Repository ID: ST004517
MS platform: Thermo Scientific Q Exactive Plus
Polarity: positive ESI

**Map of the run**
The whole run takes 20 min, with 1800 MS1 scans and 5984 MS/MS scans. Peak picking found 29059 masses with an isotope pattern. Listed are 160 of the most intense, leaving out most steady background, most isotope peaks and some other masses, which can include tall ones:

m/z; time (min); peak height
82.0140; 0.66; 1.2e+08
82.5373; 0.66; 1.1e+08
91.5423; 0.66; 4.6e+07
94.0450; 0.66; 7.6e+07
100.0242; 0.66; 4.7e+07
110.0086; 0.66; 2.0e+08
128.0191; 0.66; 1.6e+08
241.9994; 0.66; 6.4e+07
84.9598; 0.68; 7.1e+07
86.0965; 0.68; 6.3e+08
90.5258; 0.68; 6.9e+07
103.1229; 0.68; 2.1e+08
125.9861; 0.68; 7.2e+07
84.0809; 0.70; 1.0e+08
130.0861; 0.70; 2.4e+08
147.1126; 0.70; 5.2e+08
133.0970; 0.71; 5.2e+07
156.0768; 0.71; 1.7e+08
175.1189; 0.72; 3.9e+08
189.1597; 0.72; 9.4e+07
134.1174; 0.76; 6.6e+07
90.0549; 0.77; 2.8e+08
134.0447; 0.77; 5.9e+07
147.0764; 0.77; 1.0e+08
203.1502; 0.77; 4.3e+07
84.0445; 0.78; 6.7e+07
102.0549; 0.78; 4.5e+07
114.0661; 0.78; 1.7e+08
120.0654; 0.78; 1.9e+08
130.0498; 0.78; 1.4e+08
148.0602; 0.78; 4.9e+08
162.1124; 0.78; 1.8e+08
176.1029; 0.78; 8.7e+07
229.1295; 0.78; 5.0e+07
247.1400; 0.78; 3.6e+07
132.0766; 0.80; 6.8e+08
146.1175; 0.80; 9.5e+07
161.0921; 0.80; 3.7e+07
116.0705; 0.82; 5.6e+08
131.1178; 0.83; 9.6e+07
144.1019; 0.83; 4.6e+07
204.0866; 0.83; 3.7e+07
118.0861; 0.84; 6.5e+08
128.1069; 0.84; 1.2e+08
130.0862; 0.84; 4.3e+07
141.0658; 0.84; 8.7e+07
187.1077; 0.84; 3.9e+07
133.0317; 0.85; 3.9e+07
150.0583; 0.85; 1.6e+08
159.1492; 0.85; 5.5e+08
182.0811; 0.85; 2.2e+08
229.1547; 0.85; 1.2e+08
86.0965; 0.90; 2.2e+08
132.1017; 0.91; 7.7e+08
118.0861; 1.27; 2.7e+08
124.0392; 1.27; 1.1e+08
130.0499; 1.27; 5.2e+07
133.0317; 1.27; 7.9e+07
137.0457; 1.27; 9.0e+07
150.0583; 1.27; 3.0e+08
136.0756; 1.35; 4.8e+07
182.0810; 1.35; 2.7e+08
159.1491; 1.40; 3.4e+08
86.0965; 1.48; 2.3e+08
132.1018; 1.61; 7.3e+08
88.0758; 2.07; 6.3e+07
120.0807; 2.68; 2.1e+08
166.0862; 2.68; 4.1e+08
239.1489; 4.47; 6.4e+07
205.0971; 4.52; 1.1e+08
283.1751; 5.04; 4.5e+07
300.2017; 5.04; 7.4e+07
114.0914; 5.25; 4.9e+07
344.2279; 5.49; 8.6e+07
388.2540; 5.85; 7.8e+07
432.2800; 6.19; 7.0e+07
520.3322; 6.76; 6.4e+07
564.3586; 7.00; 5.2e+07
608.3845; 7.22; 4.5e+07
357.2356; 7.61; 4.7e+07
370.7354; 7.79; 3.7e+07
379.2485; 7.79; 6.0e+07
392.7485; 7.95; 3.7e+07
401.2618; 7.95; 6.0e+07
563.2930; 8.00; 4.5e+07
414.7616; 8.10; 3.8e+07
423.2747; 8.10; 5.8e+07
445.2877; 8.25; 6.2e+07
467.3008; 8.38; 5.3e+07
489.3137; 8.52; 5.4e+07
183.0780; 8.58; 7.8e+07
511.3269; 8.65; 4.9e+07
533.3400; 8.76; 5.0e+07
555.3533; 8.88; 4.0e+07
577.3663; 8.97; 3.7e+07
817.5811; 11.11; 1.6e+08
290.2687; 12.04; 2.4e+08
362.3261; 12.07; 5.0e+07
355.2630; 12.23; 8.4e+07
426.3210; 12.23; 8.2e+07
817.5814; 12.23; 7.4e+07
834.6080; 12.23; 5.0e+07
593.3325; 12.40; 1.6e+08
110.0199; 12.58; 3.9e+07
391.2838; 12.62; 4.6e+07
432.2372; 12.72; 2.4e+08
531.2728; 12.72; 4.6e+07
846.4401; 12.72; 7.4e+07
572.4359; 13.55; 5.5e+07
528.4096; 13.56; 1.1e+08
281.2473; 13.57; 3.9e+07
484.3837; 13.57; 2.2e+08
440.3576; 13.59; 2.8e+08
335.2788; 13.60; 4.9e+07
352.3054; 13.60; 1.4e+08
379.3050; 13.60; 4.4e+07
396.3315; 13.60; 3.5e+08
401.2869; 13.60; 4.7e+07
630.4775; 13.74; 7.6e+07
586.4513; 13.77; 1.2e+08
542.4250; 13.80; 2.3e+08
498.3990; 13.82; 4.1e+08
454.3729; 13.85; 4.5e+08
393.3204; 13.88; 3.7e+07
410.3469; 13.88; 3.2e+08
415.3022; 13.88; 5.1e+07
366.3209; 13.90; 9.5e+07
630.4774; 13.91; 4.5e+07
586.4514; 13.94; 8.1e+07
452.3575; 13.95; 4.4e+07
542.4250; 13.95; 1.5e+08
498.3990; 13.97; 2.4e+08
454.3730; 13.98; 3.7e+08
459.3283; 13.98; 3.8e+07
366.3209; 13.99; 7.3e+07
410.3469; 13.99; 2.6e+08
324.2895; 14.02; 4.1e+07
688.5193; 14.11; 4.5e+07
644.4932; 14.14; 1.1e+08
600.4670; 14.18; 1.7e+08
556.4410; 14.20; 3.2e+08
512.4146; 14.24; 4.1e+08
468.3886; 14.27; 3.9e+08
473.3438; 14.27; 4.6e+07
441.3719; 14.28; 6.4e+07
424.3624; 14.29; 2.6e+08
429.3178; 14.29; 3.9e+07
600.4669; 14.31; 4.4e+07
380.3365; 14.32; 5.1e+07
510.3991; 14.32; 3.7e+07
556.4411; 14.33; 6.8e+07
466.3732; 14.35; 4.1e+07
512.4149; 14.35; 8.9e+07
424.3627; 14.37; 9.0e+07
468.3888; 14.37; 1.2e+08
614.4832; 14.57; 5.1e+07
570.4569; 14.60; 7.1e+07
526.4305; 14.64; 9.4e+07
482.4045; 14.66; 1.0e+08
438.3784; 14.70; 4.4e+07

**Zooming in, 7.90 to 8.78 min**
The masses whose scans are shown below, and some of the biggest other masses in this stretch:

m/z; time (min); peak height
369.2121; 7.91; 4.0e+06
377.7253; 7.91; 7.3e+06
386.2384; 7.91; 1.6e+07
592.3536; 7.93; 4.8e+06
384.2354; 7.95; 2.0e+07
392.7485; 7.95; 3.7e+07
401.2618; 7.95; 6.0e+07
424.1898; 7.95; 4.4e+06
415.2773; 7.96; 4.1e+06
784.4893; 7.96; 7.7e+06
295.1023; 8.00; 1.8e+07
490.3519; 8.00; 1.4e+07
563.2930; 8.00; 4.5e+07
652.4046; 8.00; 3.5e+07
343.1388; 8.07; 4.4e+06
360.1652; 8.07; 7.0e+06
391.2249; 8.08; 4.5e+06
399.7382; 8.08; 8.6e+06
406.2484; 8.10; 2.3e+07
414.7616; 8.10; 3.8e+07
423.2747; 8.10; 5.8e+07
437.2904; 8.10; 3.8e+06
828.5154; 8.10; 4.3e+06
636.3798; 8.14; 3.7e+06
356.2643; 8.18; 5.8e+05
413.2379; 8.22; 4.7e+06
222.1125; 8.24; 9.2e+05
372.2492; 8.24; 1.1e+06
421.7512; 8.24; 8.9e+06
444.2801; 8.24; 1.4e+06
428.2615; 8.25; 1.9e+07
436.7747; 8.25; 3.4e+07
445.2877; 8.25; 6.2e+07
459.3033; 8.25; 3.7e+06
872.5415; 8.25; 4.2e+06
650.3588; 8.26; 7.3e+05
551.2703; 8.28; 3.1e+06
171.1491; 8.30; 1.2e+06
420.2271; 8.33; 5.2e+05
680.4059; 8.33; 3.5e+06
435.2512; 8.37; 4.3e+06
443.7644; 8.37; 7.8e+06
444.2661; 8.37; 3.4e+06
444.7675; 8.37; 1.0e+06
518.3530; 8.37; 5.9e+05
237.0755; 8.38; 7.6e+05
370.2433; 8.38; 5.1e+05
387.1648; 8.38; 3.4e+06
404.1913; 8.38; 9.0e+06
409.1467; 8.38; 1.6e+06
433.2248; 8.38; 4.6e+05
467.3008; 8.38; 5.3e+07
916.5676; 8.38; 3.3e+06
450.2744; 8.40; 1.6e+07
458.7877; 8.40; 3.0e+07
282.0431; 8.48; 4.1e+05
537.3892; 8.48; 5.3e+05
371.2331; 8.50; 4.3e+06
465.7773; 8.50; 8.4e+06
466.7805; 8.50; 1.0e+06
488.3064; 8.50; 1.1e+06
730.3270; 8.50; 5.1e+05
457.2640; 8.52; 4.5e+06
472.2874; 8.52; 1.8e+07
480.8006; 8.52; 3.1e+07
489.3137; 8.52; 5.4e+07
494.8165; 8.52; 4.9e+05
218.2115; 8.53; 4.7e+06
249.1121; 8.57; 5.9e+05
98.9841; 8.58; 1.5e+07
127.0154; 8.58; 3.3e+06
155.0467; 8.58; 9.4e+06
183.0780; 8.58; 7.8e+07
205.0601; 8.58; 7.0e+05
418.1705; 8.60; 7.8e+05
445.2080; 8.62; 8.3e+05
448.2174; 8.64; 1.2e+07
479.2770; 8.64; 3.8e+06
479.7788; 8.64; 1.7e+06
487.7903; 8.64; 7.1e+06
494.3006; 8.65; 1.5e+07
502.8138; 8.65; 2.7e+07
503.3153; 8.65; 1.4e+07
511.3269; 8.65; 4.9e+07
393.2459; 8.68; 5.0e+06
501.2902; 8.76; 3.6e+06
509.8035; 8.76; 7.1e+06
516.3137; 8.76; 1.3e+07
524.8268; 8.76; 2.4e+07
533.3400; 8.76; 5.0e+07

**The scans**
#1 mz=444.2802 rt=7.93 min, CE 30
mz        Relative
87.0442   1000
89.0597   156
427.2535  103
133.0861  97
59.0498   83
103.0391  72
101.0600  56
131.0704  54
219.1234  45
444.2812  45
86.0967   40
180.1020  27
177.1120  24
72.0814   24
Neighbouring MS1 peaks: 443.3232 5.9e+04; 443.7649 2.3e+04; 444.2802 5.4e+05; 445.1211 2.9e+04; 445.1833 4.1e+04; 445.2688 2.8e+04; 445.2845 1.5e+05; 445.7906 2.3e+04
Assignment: Ion C19H42NO10+, likely [M+NH4]+ of C19H38O10; structure open. Confidence 0.96.
Annotated peaks: 59.0498: C3H7O+ | 87.0442: C4H7O2+ | 89.0597: C4H9O2+ | 101.0600: C5H9O2+ | 103.0391: C4H7O3+ | 131.0704: C6H11O3+ | 219.1234: C10H19O5+ | 427.2535: C19H39O10+ (NH3 lost) | 444.2812: precursor
Possible structures for C19H38O10 [M+NH4]+ (probability): CCOC(=O)CCOCCOCCOCCOCCOCCOCCOCCO, p=8% | COCCOCCOCCOCCOCCOCCOCCOCCOC(C)=O, p=3% | CCOC(=O)COCCOCCOCCOCCOCCOCCOCCOC, p=3% | OCCOCCOCCOCCOCCOCCOCCOCCOCC1CO1, p=3% | none of these, p=83%

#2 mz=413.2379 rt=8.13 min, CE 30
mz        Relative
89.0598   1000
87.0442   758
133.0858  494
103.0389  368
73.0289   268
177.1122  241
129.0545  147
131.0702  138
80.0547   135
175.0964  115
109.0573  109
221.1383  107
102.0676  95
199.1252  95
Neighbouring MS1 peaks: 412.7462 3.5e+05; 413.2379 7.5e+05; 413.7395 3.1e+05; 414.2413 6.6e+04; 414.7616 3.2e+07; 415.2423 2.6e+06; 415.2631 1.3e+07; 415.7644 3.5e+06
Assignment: Ion C18H37O10+, likely [M+H]+ of C18H36O10; structure open. Confidence 0.91.
Annotated peaks: 73.0289: C3H5O2+ | 87.0442: C4H7O2+ | 89.0598: C4H9O2+ | 103.0389: C4H7O3+ | 129.0545: C6H9O3+ | 131.0702: C6H11O3+ | 175.0964: C8H15O4+ | 177.1122: C8H17O4+ | 221.1383: C10H21O5+
Possible structures for C18H36O10 [M+H]+ (probability): CCOC(=O)COCCOCCOCCOCCOCCOCCOCCO, p=6% | COC(=O)CCOCCOCCOCCOCCOCCOCCOCCO, p=4% | OCCOCCOC=COCCOCCOCCOCCOCCOCCO (in silico), p=3% | none of these, p=87%

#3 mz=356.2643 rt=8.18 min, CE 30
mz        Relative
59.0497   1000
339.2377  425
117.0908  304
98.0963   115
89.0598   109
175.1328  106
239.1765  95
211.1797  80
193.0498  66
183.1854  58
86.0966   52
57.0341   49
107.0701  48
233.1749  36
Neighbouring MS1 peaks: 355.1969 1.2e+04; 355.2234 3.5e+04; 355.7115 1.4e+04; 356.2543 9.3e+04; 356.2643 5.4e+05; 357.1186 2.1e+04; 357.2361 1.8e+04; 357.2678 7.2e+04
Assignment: Ion C16H38NO7+, likely [M+NH4]+ of C16H34O7; structure open. Confidence 0.98.
Annotated peaks: 57.0341: C3H5O+ | 59.0497: C3H7O+ | 89.0598: C4H9O2+ | 107.0701: C4H11O3+ | 117.0908: C6H13O2+ | 175.1328: C9H19O3+ | 339.2377: C16H35O7+ (NH3 lost)
Possible structures for C16H34O7 [M+NH4]+ (probability): CC(CO)OCC(C)OCC(C)OCC(C)OCCOCCO (in silico), p=12% | COCC(O)COC(C)COC(C)COC(C)COC(C)CO, p=5% | OCCCOCCCOCCCOCCCOCCOCCO (in silico), p=4% | CC(O)COC(C)COC(C)COC(C)COCCOCCO, p=3% | none of these, p=76%

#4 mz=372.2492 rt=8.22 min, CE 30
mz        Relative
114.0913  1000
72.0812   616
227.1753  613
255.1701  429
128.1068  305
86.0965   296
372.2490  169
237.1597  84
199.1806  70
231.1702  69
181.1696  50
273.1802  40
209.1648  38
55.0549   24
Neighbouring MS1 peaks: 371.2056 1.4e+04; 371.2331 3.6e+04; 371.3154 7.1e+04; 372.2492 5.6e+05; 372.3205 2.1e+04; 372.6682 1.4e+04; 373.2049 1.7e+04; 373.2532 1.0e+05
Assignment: Ion C18H34N3O5+, likely [M+H]+ of C18H33N3O5; structure open. Confidence 0.96.
Annotated peaks: 72.0812: C4H10N+ | 86.0965: C5H12N+ | 114.0913: C6H12NO+ | 128.1068: C7H14NO+ | 181.1696: C11H21N2+ | 199.1806: C11H23N2O+ | 227.1753: C12H23N2O2+ | 231.1702: C11H23N2O3+ | 237.1597: C13H21N2O2+ | 255.1701: C13H23N2O3+ | 372.2490: precursor

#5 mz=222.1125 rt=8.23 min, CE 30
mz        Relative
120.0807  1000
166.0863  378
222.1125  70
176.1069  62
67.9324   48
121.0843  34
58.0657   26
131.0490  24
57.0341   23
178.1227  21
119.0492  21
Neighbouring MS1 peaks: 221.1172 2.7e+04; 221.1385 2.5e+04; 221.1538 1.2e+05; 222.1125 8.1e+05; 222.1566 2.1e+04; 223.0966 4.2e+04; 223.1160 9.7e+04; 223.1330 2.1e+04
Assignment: C12H15NO3, [M+H]+, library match (level 2). SMILES CCC(=O)NC(Cc1ccccc1)C(=O)O.
Annotated peaks: 57.0341: C3H5O+ | 58.0657: C3H8N+ | 120.0807: C8H10N+ phenylalanine immonium | 131.0490: C9H7O+ (C3H9NO2 lost) | 166.0863: C9H12NO2+ from *NC(Cc1ccccc1)C(=O)O | 176.1069: C11H14NO+ (CH2O2 lost) | 222.1125: precursor

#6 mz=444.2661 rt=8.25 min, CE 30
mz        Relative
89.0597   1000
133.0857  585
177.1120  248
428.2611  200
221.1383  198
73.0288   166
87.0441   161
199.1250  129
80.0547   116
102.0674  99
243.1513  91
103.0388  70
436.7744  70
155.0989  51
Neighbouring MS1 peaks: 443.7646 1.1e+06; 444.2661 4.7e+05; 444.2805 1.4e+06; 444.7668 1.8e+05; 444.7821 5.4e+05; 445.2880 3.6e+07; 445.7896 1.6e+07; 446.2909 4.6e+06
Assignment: Fragments with one fitting formula: 103.0388 C4H7O3+, 89.0597 C4H9O2+, 87.0441 C4H7O2+, 73.0288 C3H5O2+. No confident formula. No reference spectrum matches. The spectrum may be mixed.

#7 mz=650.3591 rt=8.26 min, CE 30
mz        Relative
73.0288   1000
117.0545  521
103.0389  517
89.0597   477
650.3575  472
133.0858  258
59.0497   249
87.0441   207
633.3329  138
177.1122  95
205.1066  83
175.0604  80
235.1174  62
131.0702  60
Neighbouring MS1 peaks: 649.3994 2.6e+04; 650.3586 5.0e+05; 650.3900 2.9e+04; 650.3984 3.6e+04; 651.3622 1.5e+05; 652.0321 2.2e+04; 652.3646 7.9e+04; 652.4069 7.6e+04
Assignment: Ion C27H56NO16+, likely [M+NH4]+ of C27H52O16; structure open. Confidence 0.87. Likely class: Carboxylic acids and derivatives.
Annotated peaks: 59.0497: C3H7O+ | 73.0288: C3H5O2+ | 87.0441: C4H7O2+ | 89.0597: C4H9O2+ | 103.0389: C4H7O3+ | 117.0545: C5H9O3+ | 131.0702: C6H11O3+ | 175.0604: C7H11O5+ | 177.1122: C8H17O4+ | 205.1066: C9H17O5+ | 235.1174: C10H19O6+ | 633.3329: C27H53O16+ (NH3 lost) | 650.3575: precursor
Possible structures for C27H52O16 [M+NH4]+ (probability): COC(=O)COCCOCCOCCOCCOCCOCCOCCOCCOCCOCCOCCOCC(=O)O, p=15% | O=COCCOCCOCCOCCOCCOCCOCCOCCOCCOCCOCCOCCOCC(=O)O (in silico), p=12% | none of these, p=73%

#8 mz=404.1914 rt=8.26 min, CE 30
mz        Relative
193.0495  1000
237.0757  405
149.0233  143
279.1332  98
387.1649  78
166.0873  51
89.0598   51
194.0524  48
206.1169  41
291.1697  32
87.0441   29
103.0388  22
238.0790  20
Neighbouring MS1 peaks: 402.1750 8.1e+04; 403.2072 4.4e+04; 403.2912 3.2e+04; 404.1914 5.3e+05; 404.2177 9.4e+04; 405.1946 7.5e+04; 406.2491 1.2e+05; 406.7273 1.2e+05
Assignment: Tentatively O=C(OCCOCCO)c1ccccc1C(=O)OCCOCCOCCO or a related isomer (C18H26O9, [M+NH4]+). Confidence 0.51. Likely class: Benzene and substituted derivatives.
Annotated peaks: 89.0598: C4H9O2+ | 149.0233: C8H5O3+ | 193.0495: C10H9O4+ | 206.1169: C12H16NO2+ | 387.1649: C18H27O9+ (NH3 lost)
Possible structures for C18H26O9 [M+NH4]+ (probability): O=C(OCCOCCO)c1ccccc1C(=O)OCCOCCOCCO, p=24% | O=C(OCCOCCO)c1ccc(C(=O)OCCOCCOCCO)cc1 (in silico), p=3% | none of these, p=73%

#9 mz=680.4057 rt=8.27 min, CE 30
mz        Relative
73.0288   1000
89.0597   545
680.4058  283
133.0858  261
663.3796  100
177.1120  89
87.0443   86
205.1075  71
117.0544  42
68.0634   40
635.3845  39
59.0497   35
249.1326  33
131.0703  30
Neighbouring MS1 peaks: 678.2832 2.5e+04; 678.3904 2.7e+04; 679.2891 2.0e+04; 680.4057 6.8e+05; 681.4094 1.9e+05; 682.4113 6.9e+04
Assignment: Ion C29H62NO16+, likely [M+NH4]+ of C29H58O16; structure open. Confidence 0.90. Likely class: Carboxylic acids and derivatives.
Annotated peaks: 73.0288: C3H5O2+ | 87.0443: C4H7O2+ | 89.0597: C4H9O2+ | 117.0544: C5H9O3+ | 177.1120: C8H17O4+ | 205.1075: C9H17O5+ | 663.3796: C29H59O16+ (NH3 lost) | 680.4058: precursor
Possible structures for C29H58O16 [M+NH4]+ (probability): O=COCCOCCOCCOCCOCCOCCOCCOCCOCCOCCOCCOCCOCCOCCO (in silico), p=18% | O=C(O)CCOCCOCCOCCOCCOCCOCCOCCOCCOCCOCCOCCOCCOCCO, p=7% | COC(=O)COCCOCCOCCOCCOCCOCCOCCOCCOCCOCCOCCOCCOCCO, p=4% | none of these, p=71%

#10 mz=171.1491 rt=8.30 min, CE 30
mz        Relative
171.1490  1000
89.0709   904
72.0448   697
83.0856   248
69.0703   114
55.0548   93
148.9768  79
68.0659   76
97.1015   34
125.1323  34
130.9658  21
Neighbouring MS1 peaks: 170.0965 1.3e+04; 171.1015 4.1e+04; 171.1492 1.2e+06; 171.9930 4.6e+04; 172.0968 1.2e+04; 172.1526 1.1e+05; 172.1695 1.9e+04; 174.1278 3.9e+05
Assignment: Ion C9H19N2O+, likely [M+H]+ of C9H18N2O; structure open. Confidence 0.89.
Annotated peaks: 55.0548: C4H7+ | 69.0703: C5H9+ | 72.0448: C3H6NO+ (C6H13N lost) | 83.0856: C6H11+ (C3H8N2O lost) | 89.0709: C3H9N2O+ (C6H10 lost) | 171.1490: precursor
Possible structures for C9H18N2O [M+H]+ (probability): 3-Cyclohexyl-1,1-dimethylurea, CN(C)C(=O)NC1CCCCC1, p=28% | none of these, p=72%

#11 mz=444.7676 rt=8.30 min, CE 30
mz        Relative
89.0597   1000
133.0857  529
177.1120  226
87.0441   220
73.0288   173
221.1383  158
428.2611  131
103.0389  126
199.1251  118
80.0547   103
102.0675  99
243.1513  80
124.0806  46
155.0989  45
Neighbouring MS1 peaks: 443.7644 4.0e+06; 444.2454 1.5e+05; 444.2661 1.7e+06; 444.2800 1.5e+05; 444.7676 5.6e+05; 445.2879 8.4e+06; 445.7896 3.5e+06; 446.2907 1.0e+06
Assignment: Fragments with one fitting formula: 103.0389 C4H7O3+, 89.0597 C4H9O2+, 87.0441 C4H7O2+, 73.0288 C3H5O2+. No confident formula. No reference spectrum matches. The spectrum may be mixed.

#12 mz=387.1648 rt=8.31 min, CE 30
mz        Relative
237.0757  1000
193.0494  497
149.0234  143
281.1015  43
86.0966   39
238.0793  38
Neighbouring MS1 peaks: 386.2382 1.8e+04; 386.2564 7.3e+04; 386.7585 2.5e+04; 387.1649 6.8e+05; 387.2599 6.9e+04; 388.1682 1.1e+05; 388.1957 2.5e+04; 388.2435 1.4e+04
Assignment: Comes out with scan 8, and the two masses fit one molecule, C18H26O9, as [M+NH4]+ there and [M+H]+ here. So this ion is probably C18H27O9+.
Annotated peaks: 149.0234: C8H5O3+ | 193.0494: C10H9O4+ | 237.0757: C12H13O5+ | 281.1015: C14H17O6+
Possible structures for C18H26O9 [M+H]+ (probability): O=C(OCCOCCO)c1ccccc1C(=O)OCCOCCOCCO, p=33% | O=C(OCCOCCO)c1ccc(C(=O)OCCOCCOCCO)cc1 (in silico), p=9% | none of these, p=58%

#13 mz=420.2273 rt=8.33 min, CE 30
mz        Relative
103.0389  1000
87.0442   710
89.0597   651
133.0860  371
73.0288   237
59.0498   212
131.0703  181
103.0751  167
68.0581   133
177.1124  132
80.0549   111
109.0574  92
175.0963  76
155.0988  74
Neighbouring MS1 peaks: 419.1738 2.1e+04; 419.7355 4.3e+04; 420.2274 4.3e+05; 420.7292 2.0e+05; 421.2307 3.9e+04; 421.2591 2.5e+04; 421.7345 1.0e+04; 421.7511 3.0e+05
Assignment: Fragments with one fitting formula: 131.0703 C6H11O3+, 103.0751 C5H11O2+, 103.0389 C4H7O3+, 89.0597 C4H9O2+, 87.0442 C4H7O2+, 73.0288 C3H5O2+, 59.0498 C3H7O+. No confident formula. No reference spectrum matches.

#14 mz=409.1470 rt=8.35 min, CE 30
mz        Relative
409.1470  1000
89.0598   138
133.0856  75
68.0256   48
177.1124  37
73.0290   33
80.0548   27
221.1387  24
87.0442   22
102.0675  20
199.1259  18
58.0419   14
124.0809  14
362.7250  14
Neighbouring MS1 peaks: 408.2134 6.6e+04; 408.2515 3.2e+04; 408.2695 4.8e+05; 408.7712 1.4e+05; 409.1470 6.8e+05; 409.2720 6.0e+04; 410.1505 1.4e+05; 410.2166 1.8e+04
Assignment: Appears at about the same time as scan 8, and the two masses fit one molecule, C18H26O9, as [M+NH4]+ there and [M+Na]+ here. That would make the ion C18H26NaO9+.
Annotated peaks: 73.0290: C3H5O2+ | 87.0442: C4H7O2+ | 89.0598: C4H9O2+ | 177.1124: C8H17O4+ | 221.1387: C10H21O5+ | 409.1470: precursor

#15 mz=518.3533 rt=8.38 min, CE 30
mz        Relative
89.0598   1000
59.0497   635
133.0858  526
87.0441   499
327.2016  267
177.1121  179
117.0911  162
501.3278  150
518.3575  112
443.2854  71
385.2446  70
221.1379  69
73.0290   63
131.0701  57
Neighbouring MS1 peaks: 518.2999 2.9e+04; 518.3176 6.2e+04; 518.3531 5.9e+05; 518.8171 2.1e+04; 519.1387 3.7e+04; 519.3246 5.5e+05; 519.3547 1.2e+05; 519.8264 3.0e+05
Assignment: Ion C23H52NO11+, likely [M+NH4]+ of C23H48O11; structure open. Confidence 0.96. Likely class: Organooxygen compounds.
Annotated peaks: 59.0497: C3H7O+ | 73.0290: C3H5O2+ | 87.0441: C4H7O2+ | 89.0598: C4H9O2+ | 117.0911: C6H13O2+ | 131.0701: C6H11O3+ | 177.1121: C8H17O4+ | 221.1379: C10H21O5+ | 327.2016: C14H31O8+ | 385.2446: C17H37O9+ | 443.2854: C20H43O10+ (C3H9NO lost) | 501.3278: C23H49O11+ (NH3 lost) | 518.3575: precursor
Possible structures for C23H48O11 [M+NH4]+ (probability): CC(CO)OCC(C)OCC(C)OCCOCCOCCOCCOCCOCCOCCO (in silico), p=16% | none of these, p=84%

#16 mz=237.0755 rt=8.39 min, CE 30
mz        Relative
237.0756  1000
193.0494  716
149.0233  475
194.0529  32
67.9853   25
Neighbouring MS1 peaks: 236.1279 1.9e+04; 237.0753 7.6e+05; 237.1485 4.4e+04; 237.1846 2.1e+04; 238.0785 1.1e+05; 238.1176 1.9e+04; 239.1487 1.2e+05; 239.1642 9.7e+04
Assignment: Ion C12H13O5+, likely [M+H]+ of C12H12O5; structure open. Confidence 0.87.
Annotated peaks: 149.0233: C8H5O3+ (C4H8O2 lost) | 193.0494: C10H9O4+ (C2H4O lost) | 237.0756: precursor
Possible structures (probability): O=C1OCCOCCOC(=O)c2cccc1c2 as [M+H]+, p=13% | O=C1OCCOCCOC(=O)c2ccc1cc2 as [M+H]+, p=12% | O=C1OCCOCCOC(=O)c2ccccc21 as [M+H]+, p=8% | Bis(2-Hydroxyethyl) terephthalate, O=C(OCCO)c1ccc(C(=O)OCCO)cc1 as [M+H-H2O]+, p=6% | none of these, p=61%

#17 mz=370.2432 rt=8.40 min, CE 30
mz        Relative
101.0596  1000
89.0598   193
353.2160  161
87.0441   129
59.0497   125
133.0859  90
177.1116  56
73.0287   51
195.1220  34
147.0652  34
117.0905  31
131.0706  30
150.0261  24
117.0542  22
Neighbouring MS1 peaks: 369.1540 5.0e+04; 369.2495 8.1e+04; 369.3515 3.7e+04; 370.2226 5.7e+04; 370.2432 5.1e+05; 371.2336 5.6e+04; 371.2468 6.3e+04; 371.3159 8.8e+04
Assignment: Ion C16H36NO8+, likely [M+NH4]+ of C16H32O8; structure open. Confidence 0.99.
Annotated peaks: 59.0497: C3H7O+ | 73.0287: C3H5O2+ | 87.0441: C4H7O2+ | 89.0598: C4H9O2+ | 101.0596: C5H9O2+ | 177.1116: C8H17O4+ | 353.2160: C16H33O8+ (NH3 lost)

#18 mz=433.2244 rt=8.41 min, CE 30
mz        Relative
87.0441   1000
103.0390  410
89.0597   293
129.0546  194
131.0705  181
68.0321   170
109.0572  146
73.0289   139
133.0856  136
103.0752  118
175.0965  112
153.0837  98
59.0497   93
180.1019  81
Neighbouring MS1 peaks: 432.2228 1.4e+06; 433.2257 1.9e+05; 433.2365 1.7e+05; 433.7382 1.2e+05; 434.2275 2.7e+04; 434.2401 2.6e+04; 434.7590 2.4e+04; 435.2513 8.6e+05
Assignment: Fragments with one fitting formula: 131.0705 C6H11O3+, 129.0546 C6H9O3+, 103.0752 C5H11O2+, 103.0390 C4H7O3+, 89.0597 C4H9O2+, 87.0441 C4H7O2+, 73.0289 C3H5O2+, 59.0497 C3H7O+. No confident formula. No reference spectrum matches. The spectrum may be mixed.

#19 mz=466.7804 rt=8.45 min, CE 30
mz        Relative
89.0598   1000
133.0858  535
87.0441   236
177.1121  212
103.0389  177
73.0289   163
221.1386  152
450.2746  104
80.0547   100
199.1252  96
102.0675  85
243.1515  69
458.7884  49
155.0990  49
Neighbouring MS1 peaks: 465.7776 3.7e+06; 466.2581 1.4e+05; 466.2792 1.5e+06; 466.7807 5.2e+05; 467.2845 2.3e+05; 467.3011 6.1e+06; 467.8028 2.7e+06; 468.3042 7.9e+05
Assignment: Fragments with one fitting formula: 103.0389 C4H7O3+, 89.0598 C4H9O2+, 87.0441 C4H7O2+, 73.0289 C3H5O2+. No confident formula. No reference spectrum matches. The spectrum may be mixed.

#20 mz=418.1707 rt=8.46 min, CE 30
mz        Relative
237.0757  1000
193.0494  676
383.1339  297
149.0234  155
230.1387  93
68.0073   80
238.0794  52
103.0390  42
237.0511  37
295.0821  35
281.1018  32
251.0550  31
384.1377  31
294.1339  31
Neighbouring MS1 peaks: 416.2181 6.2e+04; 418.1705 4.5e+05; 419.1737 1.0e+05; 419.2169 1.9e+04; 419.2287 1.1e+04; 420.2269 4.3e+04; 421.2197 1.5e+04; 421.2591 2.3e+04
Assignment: Ion C18H28NO10+, likely [M+NH4]+ of C18H24O10; structure open. Confidence 0.98. Likely class: Benzene and substituted derivatives.
Annotated peaks: 103.0390: C4H7O3+ | 149.0234: C8H5O3+ | 193.0494: C10H9O4+ | 230.1387: C11H20NO4+ | 237.0757: C12H13O5+ | 383.1339: C18H23O9+ (H2O + NH3 lost)

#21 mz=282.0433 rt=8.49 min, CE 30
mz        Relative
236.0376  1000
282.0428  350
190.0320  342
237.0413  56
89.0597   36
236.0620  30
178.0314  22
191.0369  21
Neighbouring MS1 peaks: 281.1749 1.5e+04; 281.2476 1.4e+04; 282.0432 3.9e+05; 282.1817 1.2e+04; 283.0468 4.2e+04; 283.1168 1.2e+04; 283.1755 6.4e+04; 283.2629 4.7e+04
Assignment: Neutral losses: CH2O2 to 236.0376. Candidate ion formulas, none certain: C12H12NO5S+ 0.85. If right, neutral C12H11NO5S, [M+H]+. Assuming C12H12NO5S+: fragment formulas: 236.0376 C11H10NO3S+, 190.0320 C10H8NOS+. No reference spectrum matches.

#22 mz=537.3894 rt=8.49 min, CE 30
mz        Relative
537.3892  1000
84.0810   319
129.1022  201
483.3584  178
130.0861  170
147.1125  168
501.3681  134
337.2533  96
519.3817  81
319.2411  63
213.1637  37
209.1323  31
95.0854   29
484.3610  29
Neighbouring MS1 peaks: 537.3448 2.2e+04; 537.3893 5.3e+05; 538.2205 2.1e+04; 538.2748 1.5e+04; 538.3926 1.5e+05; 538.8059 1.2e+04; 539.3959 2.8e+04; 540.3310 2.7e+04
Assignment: Neutral formula C30H52N2O6 ([M+H]+); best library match Lys-CA, SMILES CC(CCC(=O)NC(CCCCN)C(=O)O)C1CCC2C3C(O)CC4CC(O)CCC4(C)C3CC(O)C12C. Could also be Lys-bMCA (CC(CCC(=O)NC(CCCCN)C(=O)O)C1CCC2C3C(O)C(O)C4CC(O)CCC4(C)C3CCC12C).
Annotated peaks: 84.0810: C5H10N+ | 95.0854: C7H11+ | 129.1022: C6H13N2O+ | 130.0861: C6H12NO2+ | 147.1125: C6H15N2O2+ | 209.1323: C16H17+ | 213.1637: C16H21+ | 483.3584: C30H47N2O3+ (3 H2O lost) | 501.3681: C30H49N2O4+ (2 H2O lost) | 537.3892: precursor

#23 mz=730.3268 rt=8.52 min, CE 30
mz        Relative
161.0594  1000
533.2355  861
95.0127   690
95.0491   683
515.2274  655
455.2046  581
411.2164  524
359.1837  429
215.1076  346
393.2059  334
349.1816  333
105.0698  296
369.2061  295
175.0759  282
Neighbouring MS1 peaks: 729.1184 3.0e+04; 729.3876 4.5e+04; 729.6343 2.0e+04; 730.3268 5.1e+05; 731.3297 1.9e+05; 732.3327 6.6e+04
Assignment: Ion formula probably C34H52NO16+. Confidence 0.58.
Annotated peaks: 95.0127: C5H3O2+ | 95.0491: C6H7O+ | 105.0698: C8H9+ | 161.0594: C10H9O2+ | 175.0759: C11H11O2+ | 215.1076: C14H15O2+ | 349.1816: C26H23N+• | 369.2061: C23H29O4+ | 393.2059: C25H29O4+ | 411.2164: C25H31O5+

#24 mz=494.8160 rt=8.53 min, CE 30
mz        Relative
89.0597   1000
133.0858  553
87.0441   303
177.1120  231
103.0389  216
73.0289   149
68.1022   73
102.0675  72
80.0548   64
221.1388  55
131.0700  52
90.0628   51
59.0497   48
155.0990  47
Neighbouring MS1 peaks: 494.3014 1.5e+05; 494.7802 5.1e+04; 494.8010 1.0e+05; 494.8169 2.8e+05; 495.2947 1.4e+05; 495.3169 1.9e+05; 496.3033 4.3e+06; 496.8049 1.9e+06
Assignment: Fragments with one fitting formula: 103.0389 C4H7O3+, 89.0597 C4H9O2+, 87.0441 C4H7O2+, 73.0289 C3H5O2+. No confident formula. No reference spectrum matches. The spectrum may be mixed.

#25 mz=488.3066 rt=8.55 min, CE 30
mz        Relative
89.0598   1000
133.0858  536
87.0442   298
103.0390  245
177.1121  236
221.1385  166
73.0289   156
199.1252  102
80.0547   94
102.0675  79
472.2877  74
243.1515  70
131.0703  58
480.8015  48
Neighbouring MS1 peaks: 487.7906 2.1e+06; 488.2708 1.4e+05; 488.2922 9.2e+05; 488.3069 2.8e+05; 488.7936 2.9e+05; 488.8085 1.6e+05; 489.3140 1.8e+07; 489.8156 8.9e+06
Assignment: Fragments with one fitting formula: 131.0703 C6H11O3+, 103.0390 C4H7O3+, 89.0598 C4H9O2+, 87.0442 C4H7O2+, 73.0289 C3H5O2+. No confident formula. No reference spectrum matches. The spectrum may be mixed.

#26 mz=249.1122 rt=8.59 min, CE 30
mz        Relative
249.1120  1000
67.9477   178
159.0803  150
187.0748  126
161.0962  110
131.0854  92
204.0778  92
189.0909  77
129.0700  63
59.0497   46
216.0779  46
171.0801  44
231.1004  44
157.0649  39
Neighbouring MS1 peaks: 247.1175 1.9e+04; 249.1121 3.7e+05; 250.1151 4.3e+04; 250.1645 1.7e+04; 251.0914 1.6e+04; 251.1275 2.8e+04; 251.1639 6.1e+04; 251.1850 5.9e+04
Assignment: Ion formula C14H17O4+; adduct and structure open. May be an in-source fragment. Confidence 1.00.
Annotated peaks: 59.0497: C3H7O+ | 129.0700: C10H9+ | 131.0854: C10H11+ | 157.0649: C11H9O+ (C3H8O3 lost) | 159.0803: C11H11O+ (C3H6O3 lost) | 161.0962: C11H13O+ (C3H4O3 lost) | 171.0801: C12H11O+ (C2H6O3 lost) | 187.0748: C12H11O2+ (C2H6O2 lost) | 189.0909: C12H13O2+ (C2H4O2 lost) | 204.0778: C12H12O3+• | 216.0779: C13H12O3+• | 249.1120: precursor

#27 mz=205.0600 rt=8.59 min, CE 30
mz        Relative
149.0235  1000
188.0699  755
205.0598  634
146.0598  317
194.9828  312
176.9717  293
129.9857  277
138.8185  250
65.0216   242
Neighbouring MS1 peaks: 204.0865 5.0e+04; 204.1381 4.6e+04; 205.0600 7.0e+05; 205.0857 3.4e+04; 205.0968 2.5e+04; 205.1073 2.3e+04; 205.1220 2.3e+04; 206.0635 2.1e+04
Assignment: Ion formula C6H15NaO4P+; adduct and structure open. Another ion of the same compound would help confirm this. Much of the strong signal is not assigned to this ion.

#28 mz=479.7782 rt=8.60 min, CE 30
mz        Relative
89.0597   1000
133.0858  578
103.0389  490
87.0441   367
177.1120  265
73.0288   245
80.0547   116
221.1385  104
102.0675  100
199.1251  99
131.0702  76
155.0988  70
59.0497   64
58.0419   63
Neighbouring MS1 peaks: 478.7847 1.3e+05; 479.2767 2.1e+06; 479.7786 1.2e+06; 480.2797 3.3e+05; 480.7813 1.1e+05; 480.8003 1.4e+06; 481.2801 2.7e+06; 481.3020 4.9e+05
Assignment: Fragments with one fitting formula: 131.0702 C6H11O3+, 103.0389 C4H7O3+, 89.0597 C4H9O2+, 87.0441 C4H7O2+, 73.0288 C3H5O2+, 59.0497 C3H7O+. No confident formula. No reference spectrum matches. The spectrum may be mixed.

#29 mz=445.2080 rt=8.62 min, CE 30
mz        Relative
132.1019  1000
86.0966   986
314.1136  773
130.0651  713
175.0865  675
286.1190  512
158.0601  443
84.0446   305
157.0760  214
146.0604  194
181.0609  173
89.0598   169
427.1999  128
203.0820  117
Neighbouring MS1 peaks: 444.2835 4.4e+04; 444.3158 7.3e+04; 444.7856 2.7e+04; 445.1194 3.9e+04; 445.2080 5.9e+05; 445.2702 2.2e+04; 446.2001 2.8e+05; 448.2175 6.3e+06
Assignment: Ion C22H29N4O6+, likely [M+H]+ of C22H28N4O6; structure open. Confidence 0.82. Likely class: Carboxylic acids and derivatives.
Annotated peaks: 84.0446: C4H6NO+ | 86.0966: C5H12N+ | 130.0651: C9H8N+ | 132.1019: C6H14NO2+ | 146.0604: C9H8NO+ | 157.0760: C10H9N2+ | 158.0601: C10H8NO+ | 175.0865: C10H11N2O+ | 181.0609: C8H9N2O3+ | 203.0820: C11H11N2O2+ | 286.1190: C15H16N3O3+ | 314.1136: C16H16N3O4+

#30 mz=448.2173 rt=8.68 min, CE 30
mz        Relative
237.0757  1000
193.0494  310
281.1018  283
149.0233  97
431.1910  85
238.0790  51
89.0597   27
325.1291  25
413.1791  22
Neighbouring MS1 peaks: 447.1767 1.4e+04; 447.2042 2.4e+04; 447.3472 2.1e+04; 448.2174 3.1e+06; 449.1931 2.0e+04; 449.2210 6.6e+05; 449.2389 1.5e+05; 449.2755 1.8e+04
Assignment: Tentatively O=C(OCCOCCOCCO)c1ccc(C(=O)OCCOCCOCCO)cc1 or a related isomer (C20H30O10, [M+NH4]+). Confidence 0.51. Likely class: Benzene and substituted derivatives.
Annotated peaks: 149.0233: C8H5O3+ | 193.0494: C10H9O4+ | 237.0757: C12H13O5+ | 431.1910: C20H31O10+ (NH3 lost)
Possible structures for C20H30O10 [M+NH4]+ (probability): O=C(OCCOCCOCCO)c1ccc(C(=O)OCCOCCOCCO)cc1, p=18% | O=C(OCCOCCOCCO)c1ccccc1C(=O)OCCOCCOCCO, p=15% | none of these, p=67%

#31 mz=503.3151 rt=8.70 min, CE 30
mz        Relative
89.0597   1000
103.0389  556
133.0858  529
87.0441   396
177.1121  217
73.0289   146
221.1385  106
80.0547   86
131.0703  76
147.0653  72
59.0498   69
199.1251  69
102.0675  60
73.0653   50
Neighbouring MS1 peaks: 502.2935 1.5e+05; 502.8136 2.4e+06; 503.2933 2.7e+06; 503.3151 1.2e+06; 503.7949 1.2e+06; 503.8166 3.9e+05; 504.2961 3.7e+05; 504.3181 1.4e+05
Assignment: Fragments with one fitting formula: 147.0653 C6H11O4+, 131.0703 C6H11O3+, 103.0389 C4H7O3+, 89.0597 C4H9O2+, 87.0441 C4H7O2+, 73.0653 C4H9O+, 73.0289 C3H5O2+, 59.0498 C3H7O+. Candidate ion formulas, none certain: C26H48O7P+ 0.09. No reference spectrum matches. The spectrum may be mixed.

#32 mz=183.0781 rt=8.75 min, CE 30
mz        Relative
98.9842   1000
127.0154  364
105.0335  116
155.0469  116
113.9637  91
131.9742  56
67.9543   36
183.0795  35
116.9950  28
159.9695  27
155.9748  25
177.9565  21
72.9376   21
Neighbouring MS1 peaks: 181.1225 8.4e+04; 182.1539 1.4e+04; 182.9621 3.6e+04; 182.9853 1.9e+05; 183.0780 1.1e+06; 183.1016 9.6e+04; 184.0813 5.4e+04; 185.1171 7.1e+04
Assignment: [M+H]+ of C6H15O4P: Triethyl phosphate, CCOP(=O)(OCC)OCC. Confidence 0.91. Likely class: Organic phosphoric acids and derivatives. A better scan would help confirm this.
Annotated peaks: 98.9842: H4O4P+ (C6H12 lost) | 127.0154: C2H8O4P+ (C4H8 lost) | 155.0469: C4H12O4P+ (C2H4 lost) | 183.0795: precursor
Possible structures for C6H15O4P [M+H]+ (probability): Triethyl phosphate, CCOP(=O)(OCC)OCC, p=91% | none of these, p=9%

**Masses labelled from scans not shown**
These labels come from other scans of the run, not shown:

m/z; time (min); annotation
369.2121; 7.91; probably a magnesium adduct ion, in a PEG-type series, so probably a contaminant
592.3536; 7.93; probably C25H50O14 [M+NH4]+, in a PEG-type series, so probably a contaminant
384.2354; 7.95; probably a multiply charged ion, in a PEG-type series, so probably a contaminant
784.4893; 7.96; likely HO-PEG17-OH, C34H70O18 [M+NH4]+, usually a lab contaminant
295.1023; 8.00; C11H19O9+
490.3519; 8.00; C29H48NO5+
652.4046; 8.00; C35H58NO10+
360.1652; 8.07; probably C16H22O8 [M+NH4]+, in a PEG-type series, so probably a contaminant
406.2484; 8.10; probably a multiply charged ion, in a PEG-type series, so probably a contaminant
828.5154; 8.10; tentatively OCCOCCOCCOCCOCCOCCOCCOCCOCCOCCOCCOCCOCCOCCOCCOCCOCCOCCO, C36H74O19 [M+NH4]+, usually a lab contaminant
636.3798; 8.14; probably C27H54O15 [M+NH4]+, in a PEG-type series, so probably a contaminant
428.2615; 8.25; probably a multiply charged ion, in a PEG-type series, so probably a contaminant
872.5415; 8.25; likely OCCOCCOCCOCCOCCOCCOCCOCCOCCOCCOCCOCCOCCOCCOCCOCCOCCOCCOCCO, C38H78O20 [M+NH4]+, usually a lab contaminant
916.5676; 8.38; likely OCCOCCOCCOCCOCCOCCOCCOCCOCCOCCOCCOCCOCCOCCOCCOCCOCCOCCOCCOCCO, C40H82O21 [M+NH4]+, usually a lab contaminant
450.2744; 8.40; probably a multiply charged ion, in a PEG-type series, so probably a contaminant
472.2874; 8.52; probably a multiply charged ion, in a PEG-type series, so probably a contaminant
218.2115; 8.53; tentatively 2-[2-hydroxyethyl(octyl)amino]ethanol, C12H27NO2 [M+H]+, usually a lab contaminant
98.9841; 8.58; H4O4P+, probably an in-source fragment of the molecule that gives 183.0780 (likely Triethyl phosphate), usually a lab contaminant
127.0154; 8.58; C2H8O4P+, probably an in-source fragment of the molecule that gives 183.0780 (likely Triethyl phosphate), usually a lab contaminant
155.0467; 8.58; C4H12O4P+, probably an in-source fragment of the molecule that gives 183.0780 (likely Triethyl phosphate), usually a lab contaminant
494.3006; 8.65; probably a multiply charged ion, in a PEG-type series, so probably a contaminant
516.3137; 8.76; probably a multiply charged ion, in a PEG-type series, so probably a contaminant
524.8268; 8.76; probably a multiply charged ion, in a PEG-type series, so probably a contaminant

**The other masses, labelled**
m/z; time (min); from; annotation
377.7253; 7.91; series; likely an ethoxylated polymer, one of a series 44.026 Da apart in neutral mass
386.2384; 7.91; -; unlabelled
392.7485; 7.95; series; likely an ethoxylated polymer, one of a series 44.026 Da apart in neutral mass
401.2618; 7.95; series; likely an ethoxylated polymer, one of a series 44.026 Da apart in neutral mass
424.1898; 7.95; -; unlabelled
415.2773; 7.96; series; likely an ethoxylated polymer, one of a series 44.026 Da apart in neutral mass
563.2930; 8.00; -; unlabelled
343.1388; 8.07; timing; probably [M+H]+ of the molecule that gives 360.1652 (C16H22O8), in a PEG-type series, so probably a contaminant
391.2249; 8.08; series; likely an ethoxylated polymer, one of a series 44.026 Da apart in neutral mass
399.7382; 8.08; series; likely an ethoxylated polymer, one of a series 44.026 Da apart in neutral mass
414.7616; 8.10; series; likely an ethoxylated polymer, one of a series 44.026 Da apart in neutral mass
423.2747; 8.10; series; likely an ethoxylated polymer, one of a series 44.026 Da apart in neutral mass
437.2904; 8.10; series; likely an ethoxylated polymer, one of a series 44.026 Da apart in neutral mass
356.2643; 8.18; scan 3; probably C16H34O7 [M+NH4]+
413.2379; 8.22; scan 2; probably C18H36O10 [M+H]+, in a PEG-type series, so probably a contaminant
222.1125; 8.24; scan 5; putatively CCC(=O)NC(Cc1ccccc1)C(=O)O, C12H15NO3 [M+H]+
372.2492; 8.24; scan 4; probably C18H33N3O5 [M+H]+
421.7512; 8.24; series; likely an ethoxylated polymer, one of a series 44.026 Da apart in neutral mass
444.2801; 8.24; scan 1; probably C19H38O10 [M+NH4]+
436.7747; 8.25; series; likely an ethoxylated polymer, one of a series 44.026 Da apart in neutral mass
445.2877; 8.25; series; likely an ethoxylated polymer, one of a series 44.026 Da apart in neutral mass
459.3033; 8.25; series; likely an ethoxylated polymer, one of a series 44.026 Da apart in neutral mass
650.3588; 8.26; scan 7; probably C27H52O16 [M+NH4]+
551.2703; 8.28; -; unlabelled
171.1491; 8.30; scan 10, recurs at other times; probably C9H18N2O [M+H]+ (perhaps background, or a peak's tail)
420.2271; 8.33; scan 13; unlabelled
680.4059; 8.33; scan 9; probably C29H58O16 [M+NH4]+, in a PEG-type series, so probably a contaminant
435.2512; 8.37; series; likely an ethoxylated polymer, one of a series 44.026 Da apart in neutral mass
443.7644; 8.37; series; likely an ethoxylated polymer, one of a series 44.026 Da apart in neutral mass
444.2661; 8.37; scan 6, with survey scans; probably an isotope peak of 443.7644
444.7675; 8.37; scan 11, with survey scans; probably an isotope peak of 443.7644
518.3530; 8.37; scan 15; probably C23H48O11 [M+NH4]+
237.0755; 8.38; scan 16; probably C12H12O5 [M+H]+
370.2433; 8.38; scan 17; probably C16H32O8 [M+NH4]+
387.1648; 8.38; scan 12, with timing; probably [M+H]+ of the molecule that gives 404.1913 (tentatively O=C(OCCOCCO)c1ccccc1C(=O)OCCOCCOCCO or an isomer), usually a lab contaminant
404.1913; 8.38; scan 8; tentatively O=C(OCCOCCO)c1ccccc1C(=O)OCCOCCOCCO or an isomer, C18H26O9 [M+NH4]+, usually a lab contaminant
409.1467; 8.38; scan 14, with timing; probably [M+Na]+ of the molecule that gives 404.1913 (tentatively O=C(OCCOCCO)c1ccccc1C(=O)OCCOCCOCCO or an isomer), usually a lab contaminant
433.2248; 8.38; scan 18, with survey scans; probably an isotope peak of 432.2227
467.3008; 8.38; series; likely an ethoxylated polymer, one of a series 44.026 Da apart in neutral mass
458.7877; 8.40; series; likely an ethoxylated polymer, one of a series 44.026 Da apart in neutral mass
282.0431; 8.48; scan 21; unlabelled
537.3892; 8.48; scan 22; putatively Lys-CA or an isomer, C30H52N2O6 [M+H]+
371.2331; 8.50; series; likely an ethoxylated polymer, one of a series 44.026 Da apart in neutral mass
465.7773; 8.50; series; likely an ethoxylated polymer, one of a series 44.026 Da apart in neutral mass
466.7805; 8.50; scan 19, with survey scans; probably an isotope peak of 465.7773
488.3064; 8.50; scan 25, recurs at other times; unlabelled (perhaps background, or a peak's tail)
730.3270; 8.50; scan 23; tentatively C34H52NO16+
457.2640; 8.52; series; likely an ethoxylated polymer, one of a series 44.026 Da apart in neutral mass
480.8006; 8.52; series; likely an ethoxylated polymer, one of a series 44.026 Da apart in neutral mass
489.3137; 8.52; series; likely an ethoxylated polymer, one of a series 44.026 Da apart in neutral mass
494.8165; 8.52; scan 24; unlabelled
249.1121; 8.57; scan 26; C14H17O4+
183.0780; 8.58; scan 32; likely Triethyl phosphate, C6H15O4P [M+H]+, usually a lab contaminant
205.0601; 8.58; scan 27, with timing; probably [M+Na]+ of the molecule that gives 183.0780 (likely Triethyl phosphate), usually a lab contaminant
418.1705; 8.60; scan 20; probably C18H24O10 [M+NH4]+
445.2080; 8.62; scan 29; probably C22H28N4O6 [M+H]+
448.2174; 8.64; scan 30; tentatively O=C(OCCOCCOCCO)c1ccc(C(=O)OCCOCCOCCO)cc1 or an isomer, C20H30O10 [M+NH4]+, usually a lab contaminant
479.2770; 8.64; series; likely an ethoxylated polymer, one of a series 44.026 Da apart in neutral mass
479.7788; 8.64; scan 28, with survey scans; probably an isotope peak of 479.2770
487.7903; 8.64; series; likely an ethoxylated polymer, one of a series 44.026 Da apart in neutral mass
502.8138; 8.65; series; likely an ethoxylated polymer, one of a series 44.026 Da apart in neutral mass
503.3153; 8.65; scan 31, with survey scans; probably an isotope peak of 502.8138
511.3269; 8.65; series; likely an ethoxylated polymer, one of a series 44.026 Da apart in neutral mass
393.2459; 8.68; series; likely an ethoxylated polymer, one of a series 44.026 Da apart in neutral mass
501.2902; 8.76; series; likely an ethoxylated polymer, one of a series 44.026 Da apart in neutral mass
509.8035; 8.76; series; likely an ethoxylated polymer, one of a series 44.026 Da apart in neutral mass
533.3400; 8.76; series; likely an ethoxylated polymer, one of a series 44.026 Da apart in neutral mass

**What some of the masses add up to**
- At 8.07 min, 2 masses probably come from one molecule, C16H22O8, in a PEG-type series, so probably a contaminant: 360.1652 [M+NH4]+ and 343.1388 [M+H]+.
- At 8.38 min, 3 masses probably come from one molecule, tentatively O=C(OCCOCCO)c1ccccc1C(=O)OCCOCCOCCO or an isomer (C18H26O9), usually a lab contaminant: 404.1913 [M+NH4]+, 387.1648 [M+H]+ and 409.1467 [M+Na]+.
- At 8.58 min, 5 masses probably come from one molecule, likely Triethyl phosphate (C6H15O4P), usually a lab contaminant: 183.0780 [M+H]+, 205.0601 [M+Na]+, 98.9841 fragment, 127.0154 fragment and 155.0467 fragment.